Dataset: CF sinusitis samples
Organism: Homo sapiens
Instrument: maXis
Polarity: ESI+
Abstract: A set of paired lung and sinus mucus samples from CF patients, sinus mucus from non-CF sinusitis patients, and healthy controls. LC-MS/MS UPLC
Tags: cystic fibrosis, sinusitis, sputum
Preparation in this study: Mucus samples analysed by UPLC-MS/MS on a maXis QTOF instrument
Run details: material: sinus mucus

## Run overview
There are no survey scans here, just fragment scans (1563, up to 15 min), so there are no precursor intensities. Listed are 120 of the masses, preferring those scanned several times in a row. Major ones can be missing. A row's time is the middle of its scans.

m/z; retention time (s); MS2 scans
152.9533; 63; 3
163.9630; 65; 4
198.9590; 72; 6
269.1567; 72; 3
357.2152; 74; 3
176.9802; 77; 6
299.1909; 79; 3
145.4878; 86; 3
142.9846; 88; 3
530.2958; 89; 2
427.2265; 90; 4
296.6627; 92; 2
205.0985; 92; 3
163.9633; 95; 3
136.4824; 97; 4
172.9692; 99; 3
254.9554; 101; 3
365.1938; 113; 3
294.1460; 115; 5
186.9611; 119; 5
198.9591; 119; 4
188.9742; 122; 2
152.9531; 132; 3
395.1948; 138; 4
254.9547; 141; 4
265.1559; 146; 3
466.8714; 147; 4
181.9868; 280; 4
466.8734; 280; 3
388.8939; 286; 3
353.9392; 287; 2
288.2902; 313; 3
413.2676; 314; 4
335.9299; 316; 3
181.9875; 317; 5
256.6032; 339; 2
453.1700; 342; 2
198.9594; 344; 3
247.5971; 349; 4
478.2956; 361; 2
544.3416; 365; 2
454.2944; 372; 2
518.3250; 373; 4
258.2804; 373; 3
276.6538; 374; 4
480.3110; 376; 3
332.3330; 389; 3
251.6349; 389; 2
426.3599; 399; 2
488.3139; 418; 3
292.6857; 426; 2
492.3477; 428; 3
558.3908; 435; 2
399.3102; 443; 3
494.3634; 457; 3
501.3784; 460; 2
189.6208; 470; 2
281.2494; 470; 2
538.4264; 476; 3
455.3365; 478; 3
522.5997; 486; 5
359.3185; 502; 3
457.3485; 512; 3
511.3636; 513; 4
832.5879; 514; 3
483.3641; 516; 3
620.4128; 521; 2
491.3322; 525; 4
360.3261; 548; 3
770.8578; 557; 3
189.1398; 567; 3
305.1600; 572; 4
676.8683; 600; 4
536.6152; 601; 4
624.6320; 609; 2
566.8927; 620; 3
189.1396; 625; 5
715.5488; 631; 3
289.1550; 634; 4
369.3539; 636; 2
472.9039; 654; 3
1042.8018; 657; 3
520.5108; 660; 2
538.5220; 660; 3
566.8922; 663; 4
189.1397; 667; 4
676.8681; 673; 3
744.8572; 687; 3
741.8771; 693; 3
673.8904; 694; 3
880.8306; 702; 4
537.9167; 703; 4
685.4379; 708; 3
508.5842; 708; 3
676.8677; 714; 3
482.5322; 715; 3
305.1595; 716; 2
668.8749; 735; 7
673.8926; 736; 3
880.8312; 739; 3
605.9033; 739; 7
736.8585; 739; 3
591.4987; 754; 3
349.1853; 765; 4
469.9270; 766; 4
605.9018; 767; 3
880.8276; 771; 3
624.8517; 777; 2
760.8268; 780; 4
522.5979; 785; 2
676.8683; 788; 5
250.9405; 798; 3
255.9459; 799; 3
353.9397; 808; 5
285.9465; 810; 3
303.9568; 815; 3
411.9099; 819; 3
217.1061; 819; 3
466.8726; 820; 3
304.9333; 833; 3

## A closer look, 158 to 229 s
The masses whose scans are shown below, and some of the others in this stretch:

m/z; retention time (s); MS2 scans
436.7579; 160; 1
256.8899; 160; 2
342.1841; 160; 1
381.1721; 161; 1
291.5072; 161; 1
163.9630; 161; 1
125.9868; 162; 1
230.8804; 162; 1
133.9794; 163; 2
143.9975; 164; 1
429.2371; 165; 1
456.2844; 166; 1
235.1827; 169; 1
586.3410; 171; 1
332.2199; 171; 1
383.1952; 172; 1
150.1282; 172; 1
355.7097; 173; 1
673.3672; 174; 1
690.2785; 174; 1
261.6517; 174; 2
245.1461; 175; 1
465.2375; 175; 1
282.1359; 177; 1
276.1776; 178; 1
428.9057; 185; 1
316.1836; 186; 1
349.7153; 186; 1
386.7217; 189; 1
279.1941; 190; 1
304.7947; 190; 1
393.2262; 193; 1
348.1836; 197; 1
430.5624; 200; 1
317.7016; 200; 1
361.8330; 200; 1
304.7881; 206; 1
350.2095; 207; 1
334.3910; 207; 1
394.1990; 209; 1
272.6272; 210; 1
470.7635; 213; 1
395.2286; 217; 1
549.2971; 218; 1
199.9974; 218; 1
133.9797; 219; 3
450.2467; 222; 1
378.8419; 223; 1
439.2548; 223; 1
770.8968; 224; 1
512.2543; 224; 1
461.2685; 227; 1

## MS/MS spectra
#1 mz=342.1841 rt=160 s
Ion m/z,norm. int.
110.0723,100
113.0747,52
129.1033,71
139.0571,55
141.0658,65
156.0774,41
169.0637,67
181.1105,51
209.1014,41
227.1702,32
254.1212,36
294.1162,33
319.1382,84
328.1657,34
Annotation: Tentative composition C19H24N3O3+. Some main peaks are unassigned, so the spectrum may be mixed.

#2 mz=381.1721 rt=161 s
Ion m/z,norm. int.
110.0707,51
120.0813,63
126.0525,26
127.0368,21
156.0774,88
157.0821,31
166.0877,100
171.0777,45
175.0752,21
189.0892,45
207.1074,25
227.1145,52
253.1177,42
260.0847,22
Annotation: No formula scored well. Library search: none.

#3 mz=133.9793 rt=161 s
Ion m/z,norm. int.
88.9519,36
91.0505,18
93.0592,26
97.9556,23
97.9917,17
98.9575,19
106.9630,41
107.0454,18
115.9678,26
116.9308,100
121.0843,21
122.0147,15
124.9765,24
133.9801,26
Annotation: Reads as inorganic or metal-containing ion. Estimated probability 0.80.

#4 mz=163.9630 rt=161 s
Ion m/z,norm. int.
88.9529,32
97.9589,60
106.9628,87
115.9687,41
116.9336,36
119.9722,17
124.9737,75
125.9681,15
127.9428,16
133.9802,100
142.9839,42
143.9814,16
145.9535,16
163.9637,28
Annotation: Reads as inorganic or metal-containing ion. Estimated probability 0.80.

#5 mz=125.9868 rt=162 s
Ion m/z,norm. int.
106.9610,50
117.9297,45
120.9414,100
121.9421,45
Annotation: Reads as inorganic or metal-containing ion. Estimated probability 0.65.

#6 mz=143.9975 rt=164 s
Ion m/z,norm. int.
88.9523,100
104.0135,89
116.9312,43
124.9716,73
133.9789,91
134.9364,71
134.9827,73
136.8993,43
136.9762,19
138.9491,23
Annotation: Reads as inorganic or metal-containing ion. Estimated probability 0.65.

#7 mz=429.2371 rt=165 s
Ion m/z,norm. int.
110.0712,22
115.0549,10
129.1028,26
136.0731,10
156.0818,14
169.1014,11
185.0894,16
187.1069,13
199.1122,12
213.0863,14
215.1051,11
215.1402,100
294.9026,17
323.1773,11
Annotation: Tentative composition C19H33N4O7+. Estimated probability 0.62.
Annotated peaks: 215.1402 = C10H19N2O3+; 199.1122 = C14H15O+; 169.1014 = C13H13+; 156.0818 = C11H10N+; 136.0731 = C3H10N3O3+; 129.1028 = C6H13N2O+; 115.0549 = C9H7+; 110.0712 = C5H8N3+

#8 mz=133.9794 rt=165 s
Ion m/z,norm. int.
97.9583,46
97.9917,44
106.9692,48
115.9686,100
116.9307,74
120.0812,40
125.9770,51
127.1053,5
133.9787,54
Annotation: Reads as inorganic or metal-containing ion. Estimated probability 0.65.

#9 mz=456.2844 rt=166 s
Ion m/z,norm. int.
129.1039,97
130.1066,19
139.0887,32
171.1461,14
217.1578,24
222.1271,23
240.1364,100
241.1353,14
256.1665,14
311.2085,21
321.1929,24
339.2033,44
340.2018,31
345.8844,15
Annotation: Ion C21H38N5O6+, likely [M+H]+ of C21H37N5O6; structure open. Estimated probability 0.81. Likely class: Polypeptides. A better scan would help confirm this.
Candidates, with the chance of each: CC(C)C(NC(=O)C(NC(=O)C(CCCCN)NC(=O)C1CCC(=O)N1)C(C)C)C(=O)O as [M+H]+ (in silico) 0.13; CC(C)C(NC(=O)C(NC(=O)C(CCCCN)NC(=O)C(N)CCC(=O)O)C(C)C)C(=O)O as [M+H-H2O]+ (in silico) 0.03; none of these 0.84
Annotated peaks: 339.2033 = C16H27N4O4+; 321.1929 = C16H25N4O3+; 311.2085 = C15H27N4O3+; 256.1665 = C12H22N3O3+; 241.1353 = C15H17N2O+; 240.1364 = C11H18N3O3+; 222.1271 = C13H18O3+•; 217.1578 = C13H19N3+•; 129.1039 = C6H13N2O+

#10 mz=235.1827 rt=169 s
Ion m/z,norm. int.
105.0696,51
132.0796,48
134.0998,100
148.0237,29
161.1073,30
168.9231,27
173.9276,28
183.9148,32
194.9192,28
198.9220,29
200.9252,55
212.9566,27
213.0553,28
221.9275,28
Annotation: No formula scored well. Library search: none.

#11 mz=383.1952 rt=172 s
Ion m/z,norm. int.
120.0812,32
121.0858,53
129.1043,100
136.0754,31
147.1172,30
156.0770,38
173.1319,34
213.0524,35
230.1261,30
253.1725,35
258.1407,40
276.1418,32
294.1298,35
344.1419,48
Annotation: No formula scored well. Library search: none.

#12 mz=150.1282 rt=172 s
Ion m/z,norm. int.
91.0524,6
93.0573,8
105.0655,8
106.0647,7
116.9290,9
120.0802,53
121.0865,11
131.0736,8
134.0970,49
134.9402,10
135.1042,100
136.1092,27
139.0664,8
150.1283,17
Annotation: The ion is C10H16N+. A better scan would help confirm this. Estimated probability 0.95.
Annotated peaks: 150.1283 = C10H16N+ (precursor); 135.1042 = C9H13N+•; 134.0970 = C9H12N+

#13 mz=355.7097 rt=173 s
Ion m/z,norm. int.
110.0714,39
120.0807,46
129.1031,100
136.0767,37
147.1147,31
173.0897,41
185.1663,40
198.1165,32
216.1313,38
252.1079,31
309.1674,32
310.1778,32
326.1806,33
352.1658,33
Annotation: No formula scored well. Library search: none.

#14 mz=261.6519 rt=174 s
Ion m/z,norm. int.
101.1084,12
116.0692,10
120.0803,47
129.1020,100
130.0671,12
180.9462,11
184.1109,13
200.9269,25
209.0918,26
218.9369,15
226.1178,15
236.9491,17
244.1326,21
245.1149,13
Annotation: No formula scored well. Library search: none.

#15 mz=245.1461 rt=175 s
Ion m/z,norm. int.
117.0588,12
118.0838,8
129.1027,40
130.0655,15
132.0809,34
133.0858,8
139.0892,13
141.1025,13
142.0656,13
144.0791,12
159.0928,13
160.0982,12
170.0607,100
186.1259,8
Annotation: No formula scored well. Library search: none.

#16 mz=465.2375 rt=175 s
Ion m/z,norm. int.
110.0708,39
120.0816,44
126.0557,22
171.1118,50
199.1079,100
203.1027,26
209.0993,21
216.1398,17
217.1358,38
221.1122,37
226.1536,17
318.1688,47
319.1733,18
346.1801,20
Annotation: Tentative composition C22H33N4O7+. Estimated probability 0.81.
Candidates for C22H32N4O7 [M+H]+, with the chance of each: CC(O)C(NC(=O)C(NC(=O)C1CCCN1C(=O)C(N)Cc1ccccc1)C(C)O)C(=O)O (in silico) 0.11; none of these 0.89
Annotated peaks: 217.1358 = C13H17N2O+; 216.1398 = C14H18NO+; 203.1027 = C8H15N2O4+; 199.1079 = C9H15N2O3+; 126.0557 = C6H8NO2+; 120.0816 = C8H10N+

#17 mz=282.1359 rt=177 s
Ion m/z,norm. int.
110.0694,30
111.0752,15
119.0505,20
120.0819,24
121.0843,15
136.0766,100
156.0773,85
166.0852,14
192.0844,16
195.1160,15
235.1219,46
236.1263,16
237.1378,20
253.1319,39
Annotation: Ion C14H20NO5+, likely [M+H]+ of C14H19NO5; structure open.

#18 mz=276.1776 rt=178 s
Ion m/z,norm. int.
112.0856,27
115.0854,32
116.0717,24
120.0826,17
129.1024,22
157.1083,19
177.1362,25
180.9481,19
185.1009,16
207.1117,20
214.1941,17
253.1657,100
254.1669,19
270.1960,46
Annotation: No formula scored well. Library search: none.

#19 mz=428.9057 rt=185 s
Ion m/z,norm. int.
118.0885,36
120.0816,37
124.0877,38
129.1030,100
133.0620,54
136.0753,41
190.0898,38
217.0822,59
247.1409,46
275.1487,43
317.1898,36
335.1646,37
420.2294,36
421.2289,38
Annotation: No formula scored well. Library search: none.

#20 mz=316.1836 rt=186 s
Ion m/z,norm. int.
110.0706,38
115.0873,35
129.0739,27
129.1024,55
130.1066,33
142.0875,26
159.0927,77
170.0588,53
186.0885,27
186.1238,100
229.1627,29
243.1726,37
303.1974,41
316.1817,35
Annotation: No formula scored well. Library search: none.

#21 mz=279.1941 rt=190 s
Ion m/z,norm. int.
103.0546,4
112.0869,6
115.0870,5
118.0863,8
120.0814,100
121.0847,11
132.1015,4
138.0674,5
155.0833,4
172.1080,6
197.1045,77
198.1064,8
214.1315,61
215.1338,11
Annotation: No formula scored well. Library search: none.

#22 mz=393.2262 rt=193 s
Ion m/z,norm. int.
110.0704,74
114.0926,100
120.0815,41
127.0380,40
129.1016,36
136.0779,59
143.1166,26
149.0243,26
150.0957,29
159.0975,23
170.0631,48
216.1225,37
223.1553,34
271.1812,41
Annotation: No formula scored well. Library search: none.

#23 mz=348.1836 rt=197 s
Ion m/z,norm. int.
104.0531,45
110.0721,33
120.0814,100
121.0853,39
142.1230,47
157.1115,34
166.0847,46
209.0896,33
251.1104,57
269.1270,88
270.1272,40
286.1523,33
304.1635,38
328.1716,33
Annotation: Tentative composition C19H26NO5+.

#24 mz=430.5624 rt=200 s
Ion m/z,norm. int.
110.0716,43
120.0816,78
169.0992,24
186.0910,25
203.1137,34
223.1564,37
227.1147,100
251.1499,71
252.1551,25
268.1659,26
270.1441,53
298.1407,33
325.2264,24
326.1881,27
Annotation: No formula scored well. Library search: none.

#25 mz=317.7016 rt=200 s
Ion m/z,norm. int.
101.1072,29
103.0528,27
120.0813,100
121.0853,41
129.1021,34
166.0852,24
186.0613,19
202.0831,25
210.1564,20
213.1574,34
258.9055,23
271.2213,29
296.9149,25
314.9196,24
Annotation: No formula scored well. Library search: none.

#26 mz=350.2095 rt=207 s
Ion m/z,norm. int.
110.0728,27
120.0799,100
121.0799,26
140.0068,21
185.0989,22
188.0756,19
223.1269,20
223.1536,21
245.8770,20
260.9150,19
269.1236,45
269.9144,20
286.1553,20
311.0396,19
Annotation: No formula scored well. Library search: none.

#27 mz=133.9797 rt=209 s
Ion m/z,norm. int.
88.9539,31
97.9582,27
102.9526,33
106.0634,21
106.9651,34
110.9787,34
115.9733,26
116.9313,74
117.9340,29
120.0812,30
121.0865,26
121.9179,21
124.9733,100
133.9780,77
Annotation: Reads as inorganic or metal-containing ion. Estimated probability 0.80.

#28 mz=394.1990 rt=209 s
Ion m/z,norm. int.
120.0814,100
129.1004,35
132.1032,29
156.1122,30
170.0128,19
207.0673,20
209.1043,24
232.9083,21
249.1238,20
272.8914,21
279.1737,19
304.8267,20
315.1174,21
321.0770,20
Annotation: No formula scored well. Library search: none.

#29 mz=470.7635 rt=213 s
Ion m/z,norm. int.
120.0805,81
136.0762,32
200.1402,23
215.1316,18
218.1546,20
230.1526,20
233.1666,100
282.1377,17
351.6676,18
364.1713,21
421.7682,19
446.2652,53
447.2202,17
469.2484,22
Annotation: No formula scored well. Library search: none.

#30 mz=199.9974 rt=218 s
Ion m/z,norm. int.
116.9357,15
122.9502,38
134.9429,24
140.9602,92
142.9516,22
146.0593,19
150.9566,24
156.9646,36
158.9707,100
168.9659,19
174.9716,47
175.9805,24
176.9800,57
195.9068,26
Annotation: Reads as inorganic or metal-containing ion. A better scan would help confirm this. Estimated probability 0.78.

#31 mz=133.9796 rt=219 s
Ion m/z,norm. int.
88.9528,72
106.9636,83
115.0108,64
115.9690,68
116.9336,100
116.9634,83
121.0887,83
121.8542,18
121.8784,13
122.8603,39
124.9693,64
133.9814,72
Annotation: Reads as inorganic or metal-containing ion. Estimated probability 0.80.

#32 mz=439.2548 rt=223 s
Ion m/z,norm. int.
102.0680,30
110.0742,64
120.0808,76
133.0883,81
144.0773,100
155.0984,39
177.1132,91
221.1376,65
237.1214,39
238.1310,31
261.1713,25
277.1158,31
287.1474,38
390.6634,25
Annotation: No formula scored well. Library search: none.

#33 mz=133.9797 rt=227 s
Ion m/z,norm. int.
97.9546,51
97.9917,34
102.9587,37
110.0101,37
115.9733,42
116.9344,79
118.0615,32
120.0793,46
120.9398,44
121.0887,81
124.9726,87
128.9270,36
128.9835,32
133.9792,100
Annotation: Reads as inorganic or metal-containing ion. A better scan would help confirm this. Estimated probability 0.78.

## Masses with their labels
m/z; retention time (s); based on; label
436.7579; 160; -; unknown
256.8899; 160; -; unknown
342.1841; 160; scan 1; tentatively C19H24N3O3+ (the spectrum may be mixed)
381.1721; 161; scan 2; unknown
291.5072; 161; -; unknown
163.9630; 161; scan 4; probably an inorganic or metal-containing ion
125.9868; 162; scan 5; probably an inorganic or metal-containing ion
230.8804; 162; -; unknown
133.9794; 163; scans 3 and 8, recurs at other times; probably an inorganic or metal-containing ion (perhaps background, or a peak's tail)
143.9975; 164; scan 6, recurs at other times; probably an inorganic or metal-containing ion (perhaps background, or a peak's tail)
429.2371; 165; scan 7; tentatively C19H33N4O7+
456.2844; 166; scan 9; probably C21H37N5O6 [M+H]+
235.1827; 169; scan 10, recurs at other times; unknown (perhaps background, or a peak's tail)
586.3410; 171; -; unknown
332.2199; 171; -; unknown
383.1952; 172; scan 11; unknown
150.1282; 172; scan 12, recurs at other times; probably C10H16N+ (perhaps background, or a peak's tail)
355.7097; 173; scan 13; unknown
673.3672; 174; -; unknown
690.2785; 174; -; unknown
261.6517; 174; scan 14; unknown
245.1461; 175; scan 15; unknown
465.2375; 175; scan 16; tentatively C22H33N4O7+
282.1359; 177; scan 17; probably C14H19NO5 [M+H]+
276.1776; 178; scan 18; unknown
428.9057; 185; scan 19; unknown
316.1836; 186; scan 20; unknown
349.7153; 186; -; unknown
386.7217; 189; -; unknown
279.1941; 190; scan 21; unknown
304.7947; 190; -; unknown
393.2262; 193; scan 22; unknown
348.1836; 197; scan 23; tentatively C19H26NO5+
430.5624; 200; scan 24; unknown
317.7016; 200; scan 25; unknown
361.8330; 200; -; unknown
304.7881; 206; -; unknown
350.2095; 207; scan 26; unknown
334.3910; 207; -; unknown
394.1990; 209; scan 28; unknown
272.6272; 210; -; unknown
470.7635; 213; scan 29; unknown
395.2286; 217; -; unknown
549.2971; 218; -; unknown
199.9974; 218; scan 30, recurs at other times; probably an inorganic or metal-containing ion (perhaps background, or a peak's tail)
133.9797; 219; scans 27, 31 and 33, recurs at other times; probably an inorganic or metal-containing ion (perhaps background, or a peak's tail)
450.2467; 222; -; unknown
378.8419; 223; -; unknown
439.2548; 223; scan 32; unknown
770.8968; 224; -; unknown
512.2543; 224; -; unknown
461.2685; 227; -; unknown